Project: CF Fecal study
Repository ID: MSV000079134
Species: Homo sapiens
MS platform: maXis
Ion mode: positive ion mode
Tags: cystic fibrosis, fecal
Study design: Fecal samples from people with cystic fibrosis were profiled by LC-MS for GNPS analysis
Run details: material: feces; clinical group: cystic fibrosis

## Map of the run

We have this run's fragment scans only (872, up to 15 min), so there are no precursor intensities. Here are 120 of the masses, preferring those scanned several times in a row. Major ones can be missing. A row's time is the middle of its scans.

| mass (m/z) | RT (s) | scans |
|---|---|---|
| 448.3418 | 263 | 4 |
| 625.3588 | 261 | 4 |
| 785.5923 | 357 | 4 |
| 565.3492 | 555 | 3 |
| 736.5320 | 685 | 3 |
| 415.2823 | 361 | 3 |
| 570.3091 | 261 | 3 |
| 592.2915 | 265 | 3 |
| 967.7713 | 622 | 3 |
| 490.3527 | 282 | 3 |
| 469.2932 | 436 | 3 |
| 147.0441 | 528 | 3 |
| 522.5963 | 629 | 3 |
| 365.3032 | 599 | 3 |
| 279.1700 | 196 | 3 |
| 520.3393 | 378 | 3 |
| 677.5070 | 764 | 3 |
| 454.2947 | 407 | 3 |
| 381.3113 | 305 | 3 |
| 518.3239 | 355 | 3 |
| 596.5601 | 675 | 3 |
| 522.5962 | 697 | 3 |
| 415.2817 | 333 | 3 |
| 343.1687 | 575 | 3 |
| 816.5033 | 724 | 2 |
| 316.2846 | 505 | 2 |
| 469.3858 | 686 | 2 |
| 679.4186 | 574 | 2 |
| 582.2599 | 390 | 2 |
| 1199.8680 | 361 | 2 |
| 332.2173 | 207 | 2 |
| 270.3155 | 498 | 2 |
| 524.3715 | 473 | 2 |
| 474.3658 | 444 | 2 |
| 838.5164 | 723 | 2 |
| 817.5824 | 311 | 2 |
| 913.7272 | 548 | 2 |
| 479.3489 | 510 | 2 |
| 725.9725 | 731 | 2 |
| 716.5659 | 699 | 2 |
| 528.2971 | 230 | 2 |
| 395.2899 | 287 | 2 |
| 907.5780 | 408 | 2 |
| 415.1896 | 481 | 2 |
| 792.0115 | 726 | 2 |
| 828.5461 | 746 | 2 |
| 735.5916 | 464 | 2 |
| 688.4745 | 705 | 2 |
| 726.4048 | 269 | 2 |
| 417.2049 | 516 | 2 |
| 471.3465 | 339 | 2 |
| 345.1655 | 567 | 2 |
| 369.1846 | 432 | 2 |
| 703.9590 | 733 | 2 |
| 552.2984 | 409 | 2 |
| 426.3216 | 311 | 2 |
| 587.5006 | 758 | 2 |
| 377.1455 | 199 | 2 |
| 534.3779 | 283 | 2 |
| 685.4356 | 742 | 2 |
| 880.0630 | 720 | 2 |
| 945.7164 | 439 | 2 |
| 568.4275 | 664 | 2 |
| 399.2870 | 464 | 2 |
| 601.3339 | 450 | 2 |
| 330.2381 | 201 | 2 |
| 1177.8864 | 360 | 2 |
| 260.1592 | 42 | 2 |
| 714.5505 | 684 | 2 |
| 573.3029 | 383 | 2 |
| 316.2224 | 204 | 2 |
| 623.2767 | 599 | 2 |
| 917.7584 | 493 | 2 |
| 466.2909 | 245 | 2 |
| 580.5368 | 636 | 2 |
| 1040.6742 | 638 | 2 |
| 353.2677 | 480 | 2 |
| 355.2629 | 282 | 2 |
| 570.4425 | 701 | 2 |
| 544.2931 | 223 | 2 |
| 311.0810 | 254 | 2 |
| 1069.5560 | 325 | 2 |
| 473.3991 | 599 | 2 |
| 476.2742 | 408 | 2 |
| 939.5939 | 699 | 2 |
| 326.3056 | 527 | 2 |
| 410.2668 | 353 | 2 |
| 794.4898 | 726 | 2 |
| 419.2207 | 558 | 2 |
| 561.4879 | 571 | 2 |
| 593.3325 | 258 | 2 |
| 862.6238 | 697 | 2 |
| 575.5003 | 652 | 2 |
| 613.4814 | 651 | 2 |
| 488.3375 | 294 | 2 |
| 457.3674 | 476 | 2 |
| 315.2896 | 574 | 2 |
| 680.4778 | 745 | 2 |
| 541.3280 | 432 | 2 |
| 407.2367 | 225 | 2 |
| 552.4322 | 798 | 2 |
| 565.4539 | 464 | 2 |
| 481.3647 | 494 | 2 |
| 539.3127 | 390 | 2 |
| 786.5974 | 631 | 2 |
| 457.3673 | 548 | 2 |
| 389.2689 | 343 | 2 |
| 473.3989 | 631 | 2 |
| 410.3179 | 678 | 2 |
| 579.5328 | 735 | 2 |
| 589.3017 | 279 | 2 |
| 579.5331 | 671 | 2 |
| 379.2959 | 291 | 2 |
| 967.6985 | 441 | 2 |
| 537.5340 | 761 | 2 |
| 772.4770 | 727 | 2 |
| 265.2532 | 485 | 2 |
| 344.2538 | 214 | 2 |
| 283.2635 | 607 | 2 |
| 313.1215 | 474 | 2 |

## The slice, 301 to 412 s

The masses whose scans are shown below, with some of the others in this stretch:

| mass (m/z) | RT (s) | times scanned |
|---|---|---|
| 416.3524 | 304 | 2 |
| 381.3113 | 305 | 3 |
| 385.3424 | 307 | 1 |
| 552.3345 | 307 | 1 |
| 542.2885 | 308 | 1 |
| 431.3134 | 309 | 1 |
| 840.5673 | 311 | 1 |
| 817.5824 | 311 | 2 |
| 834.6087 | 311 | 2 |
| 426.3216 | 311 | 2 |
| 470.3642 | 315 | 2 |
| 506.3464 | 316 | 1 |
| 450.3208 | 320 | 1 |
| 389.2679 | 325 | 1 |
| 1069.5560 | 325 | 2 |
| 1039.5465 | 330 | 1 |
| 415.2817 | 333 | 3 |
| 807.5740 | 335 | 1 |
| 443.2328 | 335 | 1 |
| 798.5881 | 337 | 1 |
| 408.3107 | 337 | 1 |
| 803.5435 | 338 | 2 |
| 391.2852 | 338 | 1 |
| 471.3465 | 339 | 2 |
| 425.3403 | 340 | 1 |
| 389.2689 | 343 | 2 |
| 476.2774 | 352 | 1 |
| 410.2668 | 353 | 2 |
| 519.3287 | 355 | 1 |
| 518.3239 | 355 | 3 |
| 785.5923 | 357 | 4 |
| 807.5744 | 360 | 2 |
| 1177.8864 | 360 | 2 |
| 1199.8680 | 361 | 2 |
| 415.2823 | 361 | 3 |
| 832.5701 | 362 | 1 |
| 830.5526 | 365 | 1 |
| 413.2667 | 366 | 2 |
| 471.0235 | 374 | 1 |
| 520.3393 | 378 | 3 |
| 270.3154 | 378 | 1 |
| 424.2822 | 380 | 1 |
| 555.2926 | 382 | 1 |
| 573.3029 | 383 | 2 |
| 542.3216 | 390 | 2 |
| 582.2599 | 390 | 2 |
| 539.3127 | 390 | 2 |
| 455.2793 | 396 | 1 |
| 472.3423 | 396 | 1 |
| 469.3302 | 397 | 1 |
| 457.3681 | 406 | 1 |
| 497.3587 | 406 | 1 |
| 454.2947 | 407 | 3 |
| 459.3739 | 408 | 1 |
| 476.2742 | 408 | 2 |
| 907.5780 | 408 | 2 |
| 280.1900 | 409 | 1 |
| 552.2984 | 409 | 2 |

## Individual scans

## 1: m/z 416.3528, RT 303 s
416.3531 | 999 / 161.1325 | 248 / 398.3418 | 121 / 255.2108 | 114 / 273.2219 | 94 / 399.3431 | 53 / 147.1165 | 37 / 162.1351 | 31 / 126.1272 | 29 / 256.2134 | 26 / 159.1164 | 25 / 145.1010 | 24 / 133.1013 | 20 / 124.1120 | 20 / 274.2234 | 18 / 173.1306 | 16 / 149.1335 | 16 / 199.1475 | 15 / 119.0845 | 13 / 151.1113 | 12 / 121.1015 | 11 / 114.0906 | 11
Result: C27H45NO2, [M+H]+: Tomatidine or an isomer (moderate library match). C12(C)CCC(O)CC1CCC1C2CCC2(C)C1CC1OC3(CCC(C)CN3)C(C)C12.
Peak assignments: m/z 114.0906 C6H12NO+ | m/z 119.0845 C9H11+ | m/z 121.1015 C9H13+ | m/z 124.1120 C8H14N+ | m/z 126.1272 C8H16N+ | m/z 133.1013 C10H13+ | m/z 145.1010 C11H13+ | m/z 147.1165 C11H15+ | m/z 151.1113 C10H15O+ | m/z 159.1164 C12H15+ | m/z 161.1325 C12H17+ | m/z 199.1475 C15H19+ | m/z 255.2108 C19H27+ | m/z 273.2219 C19H29O+ | m/z 398.3418 C27H44NO+ loss of H2O | m/z 416.3531 precursor

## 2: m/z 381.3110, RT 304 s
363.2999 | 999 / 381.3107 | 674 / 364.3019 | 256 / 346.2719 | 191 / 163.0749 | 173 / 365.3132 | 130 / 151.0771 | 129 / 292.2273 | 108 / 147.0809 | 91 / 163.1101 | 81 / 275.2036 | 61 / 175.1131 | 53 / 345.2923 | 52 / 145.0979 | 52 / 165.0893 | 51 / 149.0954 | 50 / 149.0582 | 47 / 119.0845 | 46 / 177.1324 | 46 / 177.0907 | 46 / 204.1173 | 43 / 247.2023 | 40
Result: Ion formula probably C22H41N2O3+. This scan alone may not settle the call.
Peak assignments: m/z 145.0979 C6H13N2O2+ | m/z 147.0809 C10H11O+ | m/z 149.0954 C10H13O+ | m/z 163.0749 C10H11O2+ | m/z 177.0907 C11H13O2+ | m/z 247.2023 C12H27N2O3+ | m/z 292.2273 C18H30NO2+ loss of C4H11NO | m/z 346.2719 C22H36NO2+ loss of H2O + NH3 | m/z 363.2999 C22H39N2O2+ loss of H2O | m/z 381.3107 precursor

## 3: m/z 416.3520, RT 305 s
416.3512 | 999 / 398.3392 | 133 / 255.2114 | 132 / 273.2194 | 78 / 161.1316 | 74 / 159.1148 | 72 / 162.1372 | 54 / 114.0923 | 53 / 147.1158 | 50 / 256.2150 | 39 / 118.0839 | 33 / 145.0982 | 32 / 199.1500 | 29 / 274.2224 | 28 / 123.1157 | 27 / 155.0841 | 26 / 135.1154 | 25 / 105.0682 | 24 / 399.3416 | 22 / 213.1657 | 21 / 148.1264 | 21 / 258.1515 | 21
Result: Composition C27H46NO2+; not identified further. This scan alone may not settle the call.

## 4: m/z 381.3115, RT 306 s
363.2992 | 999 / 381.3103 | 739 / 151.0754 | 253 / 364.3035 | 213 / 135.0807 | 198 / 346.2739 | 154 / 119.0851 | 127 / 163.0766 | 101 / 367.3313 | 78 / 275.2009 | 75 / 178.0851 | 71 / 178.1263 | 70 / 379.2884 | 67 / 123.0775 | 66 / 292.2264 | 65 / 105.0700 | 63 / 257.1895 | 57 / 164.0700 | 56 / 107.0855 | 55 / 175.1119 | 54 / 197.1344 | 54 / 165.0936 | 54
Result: Ion formula probably C22H41N2O3+.
Peak assignments: m/z 105.0700 C8H9+ | m/z 107.0855 C8H11+ | m/z 119.0851 C9H11+ | m/z 135.0807 C9H11O+ | m/z 151.0754 C9H11O2+ | m/z 164.0700 C9H10NO2+ | m/z 175.1119 C12H15O+ | m/z 292.2264 C18H30NO2+ loss of C4H11NO | m/z 346.2739 C22H36NO2+ loss of H2O + NH3 | m/z 363.2992 C22H39N2O2+ loss of H2O | m/z 381.3103 precursor

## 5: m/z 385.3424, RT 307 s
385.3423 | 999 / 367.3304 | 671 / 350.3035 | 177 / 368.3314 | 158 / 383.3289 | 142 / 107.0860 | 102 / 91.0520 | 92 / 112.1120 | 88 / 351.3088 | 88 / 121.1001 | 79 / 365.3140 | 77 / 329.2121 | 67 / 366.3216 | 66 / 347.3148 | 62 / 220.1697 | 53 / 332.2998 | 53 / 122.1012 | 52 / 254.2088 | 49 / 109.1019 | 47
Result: Composition C22H45N2O3+; not identified further.
Peak assignments: m/z 107.0860 C8H11+ | m/z 109.1019 C8H13+ | m/z 112.1120 C7H14N+ | m/z 350.3035 C22H40NO2+ loss of H2O + NH3 | m/z 367.3304 C22H43N2O2+ loss of H2O | m/z 385.3423 precursor

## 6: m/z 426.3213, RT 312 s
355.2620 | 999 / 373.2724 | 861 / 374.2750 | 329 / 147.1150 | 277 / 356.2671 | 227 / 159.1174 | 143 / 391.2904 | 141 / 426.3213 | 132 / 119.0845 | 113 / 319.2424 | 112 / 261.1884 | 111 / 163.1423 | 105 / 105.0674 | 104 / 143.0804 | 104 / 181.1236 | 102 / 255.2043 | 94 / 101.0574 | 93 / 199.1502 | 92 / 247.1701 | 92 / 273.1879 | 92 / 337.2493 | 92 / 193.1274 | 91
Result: [M+NH4]+ of C24H40O5: cholic acid, CC(CCC(=O)O)C1CCC2C3C(O)CC4CC(O)CCC4(C)C3CC(O)C12C, or an isomer much like it. This scan alone may not settle the call.
Peak assignments: m/z 119.0845 C9H11+ | m/z 159.1174 C12H15+ | m/z 355.2620 C24H35O2+ | m/z 373.2724 C24H37O3+ loss of 2 H2O + NH3 | m/z 426.3213 precursor
Candidates for C24H40O5 [M+NH4]+, with the chance of each: cholic acid, CC(CCC(=O)O)C1CCC2C3C(O)CC4CC(O)CCC4(C)C3CC(O)C12C, p=0.41 | Muricholic acid, CC(CCC(=O)O)C1CCC2C3C(O)C(O)C4CC(O)CCC4(C)C3CCC12C, p=0.09 | CC(CCC(=O)O)C1C(O)CC2C3C(O)CC4CCCCC4(C)C3CC(O)C21C, p=0.06 | CC(CCC(=O)O)C1CC(O)C2C3CCC4CC(O)CCC4(C)C3C(O)CC12C, p=0.04 | 1,3,12-Trihydroxycholan-24-oic acid, CC(CCC(=O)O)C1CCC2C3CCC4CC(O)CC(O)C4(C)C3CC(O)C12C, p=0.04 | not listed, p=0.36

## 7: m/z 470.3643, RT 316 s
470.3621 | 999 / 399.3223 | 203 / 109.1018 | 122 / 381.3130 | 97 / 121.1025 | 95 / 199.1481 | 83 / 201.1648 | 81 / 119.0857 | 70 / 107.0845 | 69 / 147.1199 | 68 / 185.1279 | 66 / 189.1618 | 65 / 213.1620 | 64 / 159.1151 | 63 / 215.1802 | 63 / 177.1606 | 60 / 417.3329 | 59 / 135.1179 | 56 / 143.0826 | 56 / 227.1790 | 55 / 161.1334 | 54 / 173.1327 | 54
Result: Ion formula probably C30H48NO3+.

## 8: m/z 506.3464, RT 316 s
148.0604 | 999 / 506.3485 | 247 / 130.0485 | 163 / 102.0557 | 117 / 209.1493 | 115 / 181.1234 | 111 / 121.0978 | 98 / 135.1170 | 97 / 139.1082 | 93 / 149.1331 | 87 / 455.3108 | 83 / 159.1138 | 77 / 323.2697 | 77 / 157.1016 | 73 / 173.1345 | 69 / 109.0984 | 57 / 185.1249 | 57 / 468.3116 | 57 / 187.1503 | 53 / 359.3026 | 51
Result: Likely formula C29H47NO6 ([M+H]+, ion C29H48NO6+). Class: Steroids and steroid derivatives.
Peak assignments: m/z 102.0557 C4H8NO2+ | m/z 135.1170 C10H15+ | m/z 148.0604 C5H10NO4+ | m/z 149.1331 C11H17+ | m/z 157.1016 C12H13+ | m/z 506.3485 precursor
Candidates for C29H47NO6 [M+H]+, with the chance of each: CC(CCC(=O)O)C1CCC2C3CCC4CC(OC(=O)C(N)CCC(=O)O)CCC4(C)C3CCC12C, p=0.28 | glutamylolithocholic acid, CC(CCC(=O)NC(CCC(=O)O)C(=O)O)C1CCC2C3CCC4CC(O)CCC4(C)C3CCC12C, p=0.20 | CC(CCC(=O)O)C1CCC2C3CCC4CC(OC(=O)CCC(N)C(=O)O)CCC4(C)C3CCC12C, p=0.18 | not listed, p=0.34

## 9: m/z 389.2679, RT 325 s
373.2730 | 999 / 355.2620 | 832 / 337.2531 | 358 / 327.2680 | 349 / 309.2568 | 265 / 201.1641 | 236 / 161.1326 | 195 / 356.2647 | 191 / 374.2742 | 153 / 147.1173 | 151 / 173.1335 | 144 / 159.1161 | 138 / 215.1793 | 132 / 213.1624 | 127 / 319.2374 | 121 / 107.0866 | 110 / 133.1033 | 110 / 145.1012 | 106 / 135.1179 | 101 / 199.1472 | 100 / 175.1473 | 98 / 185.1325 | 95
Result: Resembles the [M+H]+ spectrum of Isodeoxycholic acid (CC(CCC(=O)O)C1CCC2C3C(O)CC4CCCCC4(C)C3CC(O)C12C, m/z 393.2999); the precursor differs by -H4. (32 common, 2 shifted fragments) Likely C24H36O4, observed as [M+H]+. The link is tentative.
Peak assignments: m/z 145.1012 C11H13+ | m/z 147.1173 C11H15+ | m/z 159.1161 C12H15+ | m/z 161.1326 C12H17+ | m/z 175.1473 C13H19+ | m/z 185.1325 C14H17+ | m/z 199.1472 C15H19+ | m/z 201.1641 C15H21+ | m/z 213.1624 C16H21+ | m/z 215.1793 C16H23+ | m/z 309.2568 C23H33+ loss of CH4O4 | m/z 327.2680 C23H35O+ loss of CH2O3

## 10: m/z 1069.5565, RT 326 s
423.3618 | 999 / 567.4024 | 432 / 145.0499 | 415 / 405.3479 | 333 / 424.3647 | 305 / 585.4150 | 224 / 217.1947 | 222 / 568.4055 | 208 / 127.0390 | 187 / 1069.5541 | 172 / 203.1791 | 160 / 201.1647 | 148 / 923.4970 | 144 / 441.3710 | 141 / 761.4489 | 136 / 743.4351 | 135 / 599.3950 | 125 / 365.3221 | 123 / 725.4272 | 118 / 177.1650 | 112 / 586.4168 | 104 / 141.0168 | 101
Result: Tentatively Soyasaponin bg, CC1=C(O)C(=O)CC(OC2CC(C)(C)CC3C4=CCC5C6(C)CCC(OC7OC(C(=O)O)C(O)C(O)C7OC7OC(CO)C(O)C(O)C7OC7OC(C)C(O)C(O)C7O)C(C)(CO)C6CCC5(C)C4(C)CCC23C)O1 or a related isomer (C54H84O21, [M+H]+).
Peak assignments: m/z 127.0390 C6H7O3+ | m/z 145.0499 C6H9O4+ | m/z 201.1647 C15H21+ | m/z 203.1791 C15H23+ | m/z 217.1947 C16H25+ | m/z 365.3221 C27H41+ | m/z 423.3618 C30H47O+ | m/z 441.3710 C30H49O2+ | m/z 599.3950 C36H55O7+ | m/z 743.4351 C42H63O11+ | m/z 923.4970 C48H75O17+ | m/z 1069.5541 precursor

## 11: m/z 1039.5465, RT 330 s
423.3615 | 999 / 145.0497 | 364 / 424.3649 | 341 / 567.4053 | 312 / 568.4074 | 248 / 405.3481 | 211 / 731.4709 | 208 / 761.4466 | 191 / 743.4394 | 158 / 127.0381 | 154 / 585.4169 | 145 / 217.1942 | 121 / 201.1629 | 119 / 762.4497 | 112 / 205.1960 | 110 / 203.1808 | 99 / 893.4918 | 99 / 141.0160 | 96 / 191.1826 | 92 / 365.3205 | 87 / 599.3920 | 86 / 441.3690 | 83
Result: [M+H]+ of C53H82O20; probably 3-Rha(1-2)Ara(1-2)GluA-22-DDMP Soyasaponenol B (NMR), CC1=C(O)C(=O)CC(OC2CC(C)(C)CC3C4=CCC5C6(C)CCC(OC7OC(C(=O)O)C(O)C(O)C7OC7OCC(O)C(O)C7OC7OC(C)C(O)C(O)C7O)C(C)(CO)C6CCC5(C)C4(C)CCC23C)O1 or a near isomer.
Peak assignments: m/z 127.0381 C6H7O3+ | m/z 145.0497 C6H9O4+ | m/z 201.1629 C15H21+ | m/z 205.1960 C15H25+ | m/z 217.1942 C16H25+ | m/z 365.3205 C27H41+ | m/z 423.3615 C30H47O+ | m/z 585.4169 C36H57O6+ | m/z 599.3920 C36H55O7+ | m/z 731.4709 C42H67O10+ | m/z 761.4466 C42H65O12+ | m/z 893.4918 C47H73O16+

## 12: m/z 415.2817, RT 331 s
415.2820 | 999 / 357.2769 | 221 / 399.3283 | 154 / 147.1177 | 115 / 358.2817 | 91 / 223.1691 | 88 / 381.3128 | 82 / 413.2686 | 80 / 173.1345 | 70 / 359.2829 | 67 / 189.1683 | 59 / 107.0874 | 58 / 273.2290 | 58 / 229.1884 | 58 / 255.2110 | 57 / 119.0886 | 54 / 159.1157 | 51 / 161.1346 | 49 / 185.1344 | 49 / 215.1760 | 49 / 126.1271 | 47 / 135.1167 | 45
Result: [M+Na]+ of C24H40O4; probably ChenoDeoxyCholic acid, CC(CCC(=O)O)C1CCC2C3C(O)CC4CC(O)CCC4(C)C3CCC12C or a near isomer.

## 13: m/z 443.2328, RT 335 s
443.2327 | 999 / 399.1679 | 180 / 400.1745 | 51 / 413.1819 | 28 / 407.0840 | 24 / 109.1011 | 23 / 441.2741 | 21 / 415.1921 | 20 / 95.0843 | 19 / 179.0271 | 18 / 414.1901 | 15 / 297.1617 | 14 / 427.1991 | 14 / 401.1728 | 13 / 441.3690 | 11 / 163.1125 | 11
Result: Composition C28H31N2O3+; not identified further. Class: Benzopyrans. This scan alone may not settle the call.
Peak assignments: m/z 109.1011 C8H13+ | m/z 163.1125 C11H15O+ | m/z 399.1679 C25H23N2O3+ loss of C3H8 | m/z 427.1991 C27H27N2O3+ loss of CH4 | m/z 443.2327 precursor

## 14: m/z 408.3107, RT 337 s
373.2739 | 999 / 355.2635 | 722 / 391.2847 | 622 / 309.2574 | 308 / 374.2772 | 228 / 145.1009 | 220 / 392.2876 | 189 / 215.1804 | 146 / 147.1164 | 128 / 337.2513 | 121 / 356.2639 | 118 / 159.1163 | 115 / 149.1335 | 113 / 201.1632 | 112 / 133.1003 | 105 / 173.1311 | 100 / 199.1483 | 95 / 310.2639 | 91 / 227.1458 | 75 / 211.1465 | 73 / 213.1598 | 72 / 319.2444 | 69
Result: Composition C24H42NO4+; not identified further.
Peak assignments: m/z 133.1003 C10H13+ | m/z 145.1009 C11H13+ | m/z 147.1164 C11H15+ | m/z 159.1163 C12H15+ | m/z 199.1483 C15H19+ | m/z 201.1632 C15H21+ | m/z 215.1804 C16H23+ | m/z 309.2574 C23H33+ | m/z 337.2513 C24H33O+ | m/z 355.2635 C24H35O2+ loss of 2 H2O + NH3 | m/z 373.2739 C24H37O3+ loss of H2O + NH3 | m/z 391.2847 C24H39O4+ loss of NH3

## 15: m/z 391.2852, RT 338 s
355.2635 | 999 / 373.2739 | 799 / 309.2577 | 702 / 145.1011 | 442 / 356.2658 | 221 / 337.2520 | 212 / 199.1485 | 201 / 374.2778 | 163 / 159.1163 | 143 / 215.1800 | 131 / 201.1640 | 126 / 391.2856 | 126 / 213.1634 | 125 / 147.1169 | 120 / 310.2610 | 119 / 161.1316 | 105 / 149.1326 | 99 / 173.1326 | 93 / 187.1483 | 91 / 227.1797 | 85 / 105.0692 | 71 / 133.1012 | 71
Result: 12-Ketolithocholic acid, C24H38O4, [M+H]+, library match (level 2). SMILES CC(CCC(=O)O)C1CCC2C3CCC4CC(O)CCC4(C)C3CC(=O)C12C.
Peak assignments: m/z 105.0692 C8H9+ | m/z 133.1012 C10H13+ | m/z 145.1011 C11H13+ | m/z 147.1169 C11H15+ | m/z 149.1326 C11H17+ | m/z 159.1163 C12H15+ | m/z 161.1316 C12H17+ | m/z 173.1326 C13H17+ | m/z 187.1483 C14H19+ | m/z 199.1485 C15H19+ | m/z 201.1640 C15H21+ | m/z 213.1634 C16H21+ | m/z 215.1800 C16H23+ | m/z 227.1797 C17H23+ | m/z 309.2577 C23H33+ | m/z 337.2520 C24H33O+ loss of 3 H2O | m/z 355.2635 C24H35O2+ loss of 2 H2O | m/z 373.2739 C24H37O3+ loss of H2O | m/z 391.2856 precursor

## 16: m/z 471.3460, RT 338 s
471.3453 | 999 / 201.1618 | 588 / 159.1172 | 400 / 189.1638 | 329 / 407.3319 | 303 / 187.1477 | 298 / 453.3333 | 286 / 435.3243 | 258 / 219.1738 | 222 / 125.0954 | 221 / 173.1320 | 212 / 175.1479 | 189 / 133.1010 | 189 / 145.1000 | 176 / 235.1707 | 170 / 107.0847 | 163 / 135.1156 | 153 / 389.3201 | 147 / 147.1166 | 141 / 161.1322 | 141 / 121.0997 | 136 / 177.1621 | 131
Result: Likely formula C30H46O4 ([M+H]+, ion C30H47O4+).
Peak assignments: m/z 107.0847 C8H11+ | m/z 125.0954 C8H13O+ | m/z 133.1010 C10H13+ | m/z 147.1166 C11H15+ | m/z 159.1172 C12H15+ | m/z 161.1322 C12H17+ | m/z 173.1320 C13H17+ | m/z 175.1479 C13H19+ | m/z 187.1477 C14H19+ | m/z 189.1638 C14H21+ | m/z 219.1738 C15H23O+ | m/z 389.3201 C29H41+ | m/z 407.3319 C29H43O+ loss of CH2O2 + H2O | m/z 435.3243 C30H43O2+ loss of 2 H2O | m/z 471.3453 precursor
Candidates, with the chance of each: CC1(C)CCC2(C(=O)O)CCC3(C)C(=CCC4C5(C)CCC(=O)C(C)(CO)C5CCC43C)C2C1 as [M+H]+, p=0.08 | C=C(C)C1CCC2(C(=O)O)CCC3(C)C(CCC4C5(C)CCC(=O)C(C)(C)C5C(O)CC43C)C12 as [M+H]+, p=0.07 | Asiatic Acid, CC1CCC2(C(=O)O)CCC3(C)C(=CCC4C5(C)CC(O)C(O)C(C)(CO)C5CCC43C)C2C1C as [M+H-H2O]+, p=0.03 | not listed, p=0.82

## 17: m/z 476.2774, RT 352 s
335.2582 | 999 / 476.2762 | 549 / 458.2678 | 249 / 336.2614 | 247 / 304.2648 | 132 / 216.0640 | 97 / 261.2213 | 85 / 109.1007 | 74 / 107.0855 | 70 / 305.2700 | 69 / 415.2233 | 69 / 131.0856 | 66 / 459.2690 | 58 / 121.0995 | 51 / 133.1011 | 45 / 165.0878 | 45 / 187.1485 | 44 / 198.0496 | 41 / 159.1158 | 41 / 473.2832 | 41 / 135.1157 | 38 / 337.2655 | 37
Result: Level 3: LPE 18:3 | C23H42NO7P | [M+H]+.
Peak assignments: m/z 107.0855 C8H11+ | m/z 109.1007 C8H13+ | m/z 131.0856 C10H11+ | m/z 133.1011 C10H13+ | m/z 159.1158 C12H15+ | m/z 187.1485 C14H19+ | m/z 216.0640 C5H15NO6P+ | m/z 261.2213 C18H29O+ | m/z 304.2648 C20H34NO+ | m/z 305.2700 C17H37O4+ | m/z 335.2582 C21H35O3+ | m/z 415.2233 C21H36O6P+ loss of C2H7NO | m/z 458.2678 C23H41NO6P+ loss of H2O | m/z 476.2762 precursor

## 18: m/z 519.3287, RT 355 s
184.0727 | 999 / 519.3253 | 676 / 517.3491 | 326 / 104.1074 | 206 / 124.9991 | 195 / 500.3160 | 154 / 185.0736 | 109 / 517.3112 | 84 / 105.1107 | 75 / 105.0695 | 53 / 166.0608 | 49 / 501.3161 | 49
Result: Likely formula C26H48NO7P ([M+H]+, ion C26H49NO7P+). Class: Glycerophospholipids. The selected precursor is its M+1 isotope peak.

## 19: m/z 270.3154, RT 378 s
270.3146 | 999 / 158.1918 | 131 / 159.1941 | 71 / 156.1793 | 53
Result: Composition C18H40N+; not identified further. Possibly formed in the source.

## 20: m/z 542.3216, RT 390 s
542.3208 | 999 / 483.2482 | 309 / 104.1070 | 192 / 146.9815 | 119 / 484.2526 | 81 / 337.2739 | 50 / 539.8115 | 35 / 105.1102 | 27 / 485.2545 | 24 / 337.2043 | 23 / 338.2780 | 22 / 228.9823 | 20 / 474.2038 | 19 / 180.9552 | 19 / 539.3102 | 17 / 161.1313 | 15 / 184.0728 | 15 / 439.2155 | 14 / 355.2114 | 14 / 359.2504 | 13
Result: Likely formula C26H50NO7P ([M+Na]+, ion C26H50NNaO7P+).
Peak assignments: m/z 104.1070 C5H14NO+ | m/z 146.9815 C2H5NaO4P+ | m/z 337.2739 C21H37O3+ | m/z 483.2482 C23H41NaO7P+ loss of C3H9N | m/z 542.3208 precursor

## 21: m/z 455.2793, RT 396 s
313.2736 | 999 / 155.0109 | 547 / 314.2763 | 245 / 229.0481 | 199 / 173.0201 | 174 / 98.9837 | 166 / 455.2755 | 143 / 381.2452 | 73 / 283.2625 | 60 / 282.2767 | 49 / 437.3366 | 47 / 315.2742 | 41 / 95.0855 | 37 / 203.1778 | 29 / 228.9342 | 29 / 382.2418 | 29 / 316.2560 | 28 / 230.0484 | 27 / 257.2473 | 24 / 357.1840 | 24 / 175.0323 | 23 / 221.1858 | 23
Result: A weak lead: LPG O-15:1, C21H43O8P, [M+H]+.
Peak assignments: m/z 98.9837 H4O4P+ | m/z 155.0109 C3H8O5P+ | m/z 173.0201 C3H10O6P+ | m/z 283.2625 C18H35O2+ | m/z 313.2736 C19H37O3+ | m/z 455.2755 precursor

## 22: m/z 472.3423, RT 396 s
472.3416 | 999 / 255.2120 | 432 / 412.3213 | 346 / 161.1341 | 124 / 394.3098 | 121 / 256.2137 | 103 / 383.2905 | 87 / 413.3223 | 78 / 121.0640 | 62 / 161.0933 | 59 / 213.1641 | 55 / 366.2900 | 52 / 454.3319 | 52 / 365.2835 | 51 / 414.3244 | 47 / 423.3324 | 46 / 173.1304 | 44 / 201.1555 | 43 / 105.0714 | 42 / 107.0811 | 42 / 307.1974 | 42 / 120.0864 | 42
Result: Composition C29H46NO4+; not identified further.
Peak assignments: m/z 121.0640 C8H9O+ | m/z 213.1641 C16H21+ | m/z 255.2120 C19H27+ | m/z 365.2835 C26H37O+ | m/z 366.2900 C26H38O+• | m/z 394.3098 C27H40NO+ loss of C2H6O3 | m/z 412.3213 C27H42NO2+ loss of C2H4O2 | m/z 454.3319 C29H44NO3+ loss of H2O | m/z 472.3416 precursor

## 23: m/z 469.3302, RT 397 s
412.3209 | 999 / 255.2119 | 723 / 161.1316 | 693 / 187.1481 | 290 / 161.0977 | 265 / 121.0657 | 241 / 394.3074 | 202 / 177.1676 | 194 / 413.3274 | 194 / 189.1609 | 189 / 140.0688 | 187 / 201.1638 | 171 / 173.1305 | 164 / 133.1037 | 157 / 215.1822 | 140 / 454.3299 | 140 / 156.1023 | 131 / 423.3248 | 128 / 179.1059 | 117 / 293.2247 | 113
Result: Ion formula probably C30H45O4+.

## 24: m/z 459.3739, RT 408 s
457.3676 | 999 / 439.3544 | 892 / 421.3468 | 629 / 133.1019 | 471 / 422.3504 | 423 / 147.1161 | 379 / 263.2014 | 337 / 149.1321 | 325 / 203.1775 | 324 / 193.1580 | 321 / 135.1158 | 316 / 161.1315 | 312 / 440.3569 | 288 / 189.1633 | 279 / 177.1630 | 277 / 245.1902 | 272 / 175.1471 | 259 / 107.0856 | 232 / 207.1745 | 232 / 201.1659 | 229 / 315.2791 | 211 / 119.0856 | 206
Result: Fragments with one fitting formula: 149.1321 C11H17+, 147.1161 C11H15+, 133.1019 C10H13+, 119.0856 C9H11+, 107.0856 C8H11+. No formula scored well. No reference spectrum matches.

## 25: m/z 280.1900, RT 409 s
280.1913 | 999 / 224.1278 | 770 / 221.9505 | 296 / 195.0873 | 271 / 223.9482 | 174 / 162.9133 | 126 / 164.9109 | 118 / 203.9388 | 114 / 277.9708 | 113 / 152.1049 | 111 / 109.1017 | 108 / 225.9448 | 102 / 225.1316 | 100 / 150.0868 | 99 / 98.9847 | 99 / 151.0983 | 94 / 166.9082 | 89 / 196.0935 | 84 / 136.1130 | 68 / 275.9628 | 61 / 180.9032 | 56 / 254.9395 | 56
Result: Ion formula probably C16H26NO3+.

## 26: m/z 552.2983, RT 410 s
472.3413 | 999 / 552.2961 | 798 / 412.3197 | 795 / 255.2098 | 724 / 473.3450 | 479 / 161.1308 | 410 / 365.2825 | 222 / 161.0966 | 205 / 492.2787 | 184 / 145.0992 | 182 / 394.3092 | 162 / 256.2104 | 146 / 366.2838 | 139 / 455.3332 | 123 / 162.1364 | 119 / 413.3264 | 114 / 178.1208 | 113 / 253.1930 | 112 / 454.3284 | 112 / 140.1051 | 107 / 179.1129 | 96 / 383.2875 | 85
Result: Likely formula C29H45NO7S ([M+H]+, ion C29H46NO7S+).
Peak assignments: m/z 161.0966 C11H13O+ | m/z 255.2098 C19H27+ | m/z 365.2825 C26H37O+ | m/z 394.3092 C27H40NO+ | m/z 412.3197 C27H42NO2+ | m/z 472.3413 C29H46NO4+ loss of SO3 | m/z 492.2787 C27H42NO5S+ loss of C2H4O2 | m/z 552.2961 precursor

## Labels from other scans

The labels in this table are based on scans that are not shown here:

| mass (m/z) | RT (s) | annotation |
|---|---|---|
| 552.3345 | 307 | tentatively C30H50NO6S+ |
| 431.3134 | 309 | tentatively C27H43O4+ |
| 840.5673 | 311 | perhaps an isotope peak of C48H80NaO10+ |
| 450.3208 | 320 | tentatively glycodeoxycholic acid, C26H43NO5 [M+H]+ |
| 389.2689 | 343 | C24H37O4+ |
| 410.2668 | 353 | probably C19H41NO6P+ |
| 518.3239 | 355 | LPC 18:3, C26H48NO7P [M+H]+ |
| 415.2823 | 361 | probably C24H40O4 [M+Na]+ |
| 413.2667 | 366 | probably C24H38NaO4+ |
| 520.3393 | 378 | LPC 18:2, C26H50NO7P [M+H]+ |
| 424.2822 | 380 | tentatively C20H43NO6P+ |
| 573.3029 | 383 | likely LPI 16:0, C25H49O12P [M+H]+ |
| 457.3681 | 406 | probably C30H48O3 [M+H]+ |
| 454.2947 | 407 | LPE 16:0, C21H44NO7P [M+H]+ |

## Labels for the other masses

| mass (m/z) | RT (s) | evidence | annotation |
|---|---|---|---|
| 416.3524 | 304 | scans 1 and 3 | tentatively Tomatidine or an isomer, C27H45NO2 [M+H]+ |
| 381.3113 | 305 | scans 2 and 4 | tentatively C22H41N2O3+ |
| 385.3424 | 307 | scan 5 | C22H45N2O3+ |
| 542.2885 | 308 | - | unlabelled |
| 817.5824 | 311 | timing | probably [2M+H]+ of the molecule that gives 426.3216 (likely cholic acid or an isomer) |
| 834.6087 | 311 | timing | probably [2M+NH4]+ of the molecule that gives 426.3216 (likely cholic acid or an isomer) |
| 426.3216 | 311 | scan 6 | likely cholic acid or an isomer, C24H40O5 [M+NH4]+ |
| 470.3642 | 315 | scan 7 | tentatively C30H48NO3+ |
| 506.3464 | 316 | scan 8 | probably C29H47NO6 [M+H]+ |
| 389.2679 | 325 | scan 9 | probably C24H36O4 [M+H]+ |
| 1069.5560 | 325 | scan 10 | tentatively Soyasaponin bg or an isomer, C54H84O21 [M+H]+ |
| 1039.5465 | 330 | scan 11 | likely 3-Rha(1-2)Ara(1-2)GluA-22-DDMP Soyasaponenol B (NMR) or an isomer, C53H82O20 [M+H]+ |
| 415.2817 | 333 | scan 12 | likely ChenoDeoxyCholic acid or an isomer, C24H40O4 [M+Na]+ |
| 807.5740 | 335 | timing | probably [2M+Na]+ of the molecule that gives 415.2817 (likely ChenoDeoxyCholic acid or an isomer) |
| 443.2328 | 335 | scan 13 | probably C28H31N2O3+ |
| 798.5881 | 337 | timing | probably [2M+NH4]+ of the molecule that gives 391.2852 (putatively 12-Ketolithocholic acid) |
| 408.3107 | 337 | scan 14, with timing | probably [M+NH4]+ of the molecule that gives 391.2852 (putatively 12-Ketolithocholic acid) |
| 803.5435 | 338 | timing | probably [2M+Na]+ of the molecule that gives 391.2852 (putatively 12-Ketolithocholic acid) |
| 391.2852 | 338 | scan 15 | putatively 12-Ketolithocholic acid, C24H38O4 [M+H]+ |
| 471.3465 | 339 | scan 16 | probably C30H46O4 [M+H]+ |
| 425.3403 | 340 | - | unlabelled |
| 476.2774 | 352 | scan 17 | LPE 18:3, C23H42NO7P [M+H]+ |
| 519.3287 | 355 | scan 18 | perhaps an isotope peak of C26H49NO7P+ |
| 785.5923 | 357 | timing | probably [2M+H]+ of the molecule that gives 415.2823 (C24H40O4) |
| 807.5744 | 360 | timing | probably [2M+Na]+ of the molecule that gives 415.2823 (C24H40O4) |
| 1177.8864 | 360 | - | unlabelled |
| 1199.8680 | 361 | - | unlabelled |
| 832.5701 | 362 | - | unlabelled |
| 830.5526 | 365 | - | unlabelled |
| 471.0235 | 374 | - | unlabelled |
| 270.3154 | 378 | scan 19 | probably C18H40N+ |
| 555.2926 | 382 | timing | probably [M+H-H2O]+ of the molecule that gives 573.3029 (likely LPI 16:0) |
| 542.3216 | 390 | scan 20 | probably C26H50NO7P [M+Na]+ |
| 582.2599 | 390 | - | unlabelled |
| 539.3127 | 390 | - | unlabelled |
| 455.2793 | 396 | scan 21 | tentatively LPG O-15:1, C21H43O8P [M+H]+ |
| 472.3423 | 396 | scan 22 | C29H46NO4+ |
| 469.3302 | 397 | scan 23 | tentatively C30H45O4+ |
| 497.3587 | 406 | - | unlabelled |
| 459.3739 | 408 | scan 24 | unlabelled |
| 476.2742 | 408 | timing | probably [M+Na]+ of the molecule that gives 454.2947 (LPE 16:0) |
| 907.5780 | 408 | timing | probably [2M+H]+ of the molecule that gives 454.2947 (LPE 16:0) |
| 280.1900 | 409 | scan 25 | tentatively C16H26NO3+ |
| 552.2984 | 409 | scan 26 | probably C29H45NO7S [M+H]+ |

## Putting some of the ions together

- At 311 s, 3 masses probably come from one molecule, likely cholic acid or an isomer (C24H40O5): 426.3216 [M+NH4]+, 817.5824 [2M+H]+ and 834.6087 [2M+NH4]+.
- At 333 s, 2 masses probably come from one molecule, likely ChenoDeoxyCholic acid or an isomer (C24H40O4): 415.2817 [M+Na]+ and 807.5740 [2M+Na]+.
- At 338 s, 4 masses probably come from one molecule, putatively 12-Ketolithocholic acid (C24H38O4): 391.2852 [M+H]+, 408.3107 [M+NH4]+, 803.5435 [2M+Na]+ and 798.5881 [2M+NH4]+.
- At 361 s, 3 masses probably come from one molecule, C24H40O4: 415.2823 [M+Na]+, 785.5923 [2M+H]+ and 807.5744 [2M+Na]+.
- At 383 s, 2 masses probably come from one molecule, likely LPI 16:0 (C25H49O12P): 573.3029 [M+H]+ and 555.2926 [M+H-H2O]+.
- At 407 s, 3 masses probably come from one molecule, LPE 16:0 (C21H44NO7P): 454.2947 [M+H]+, 476.2742 [M+Na]+ and 907.5780 [2M+H]+.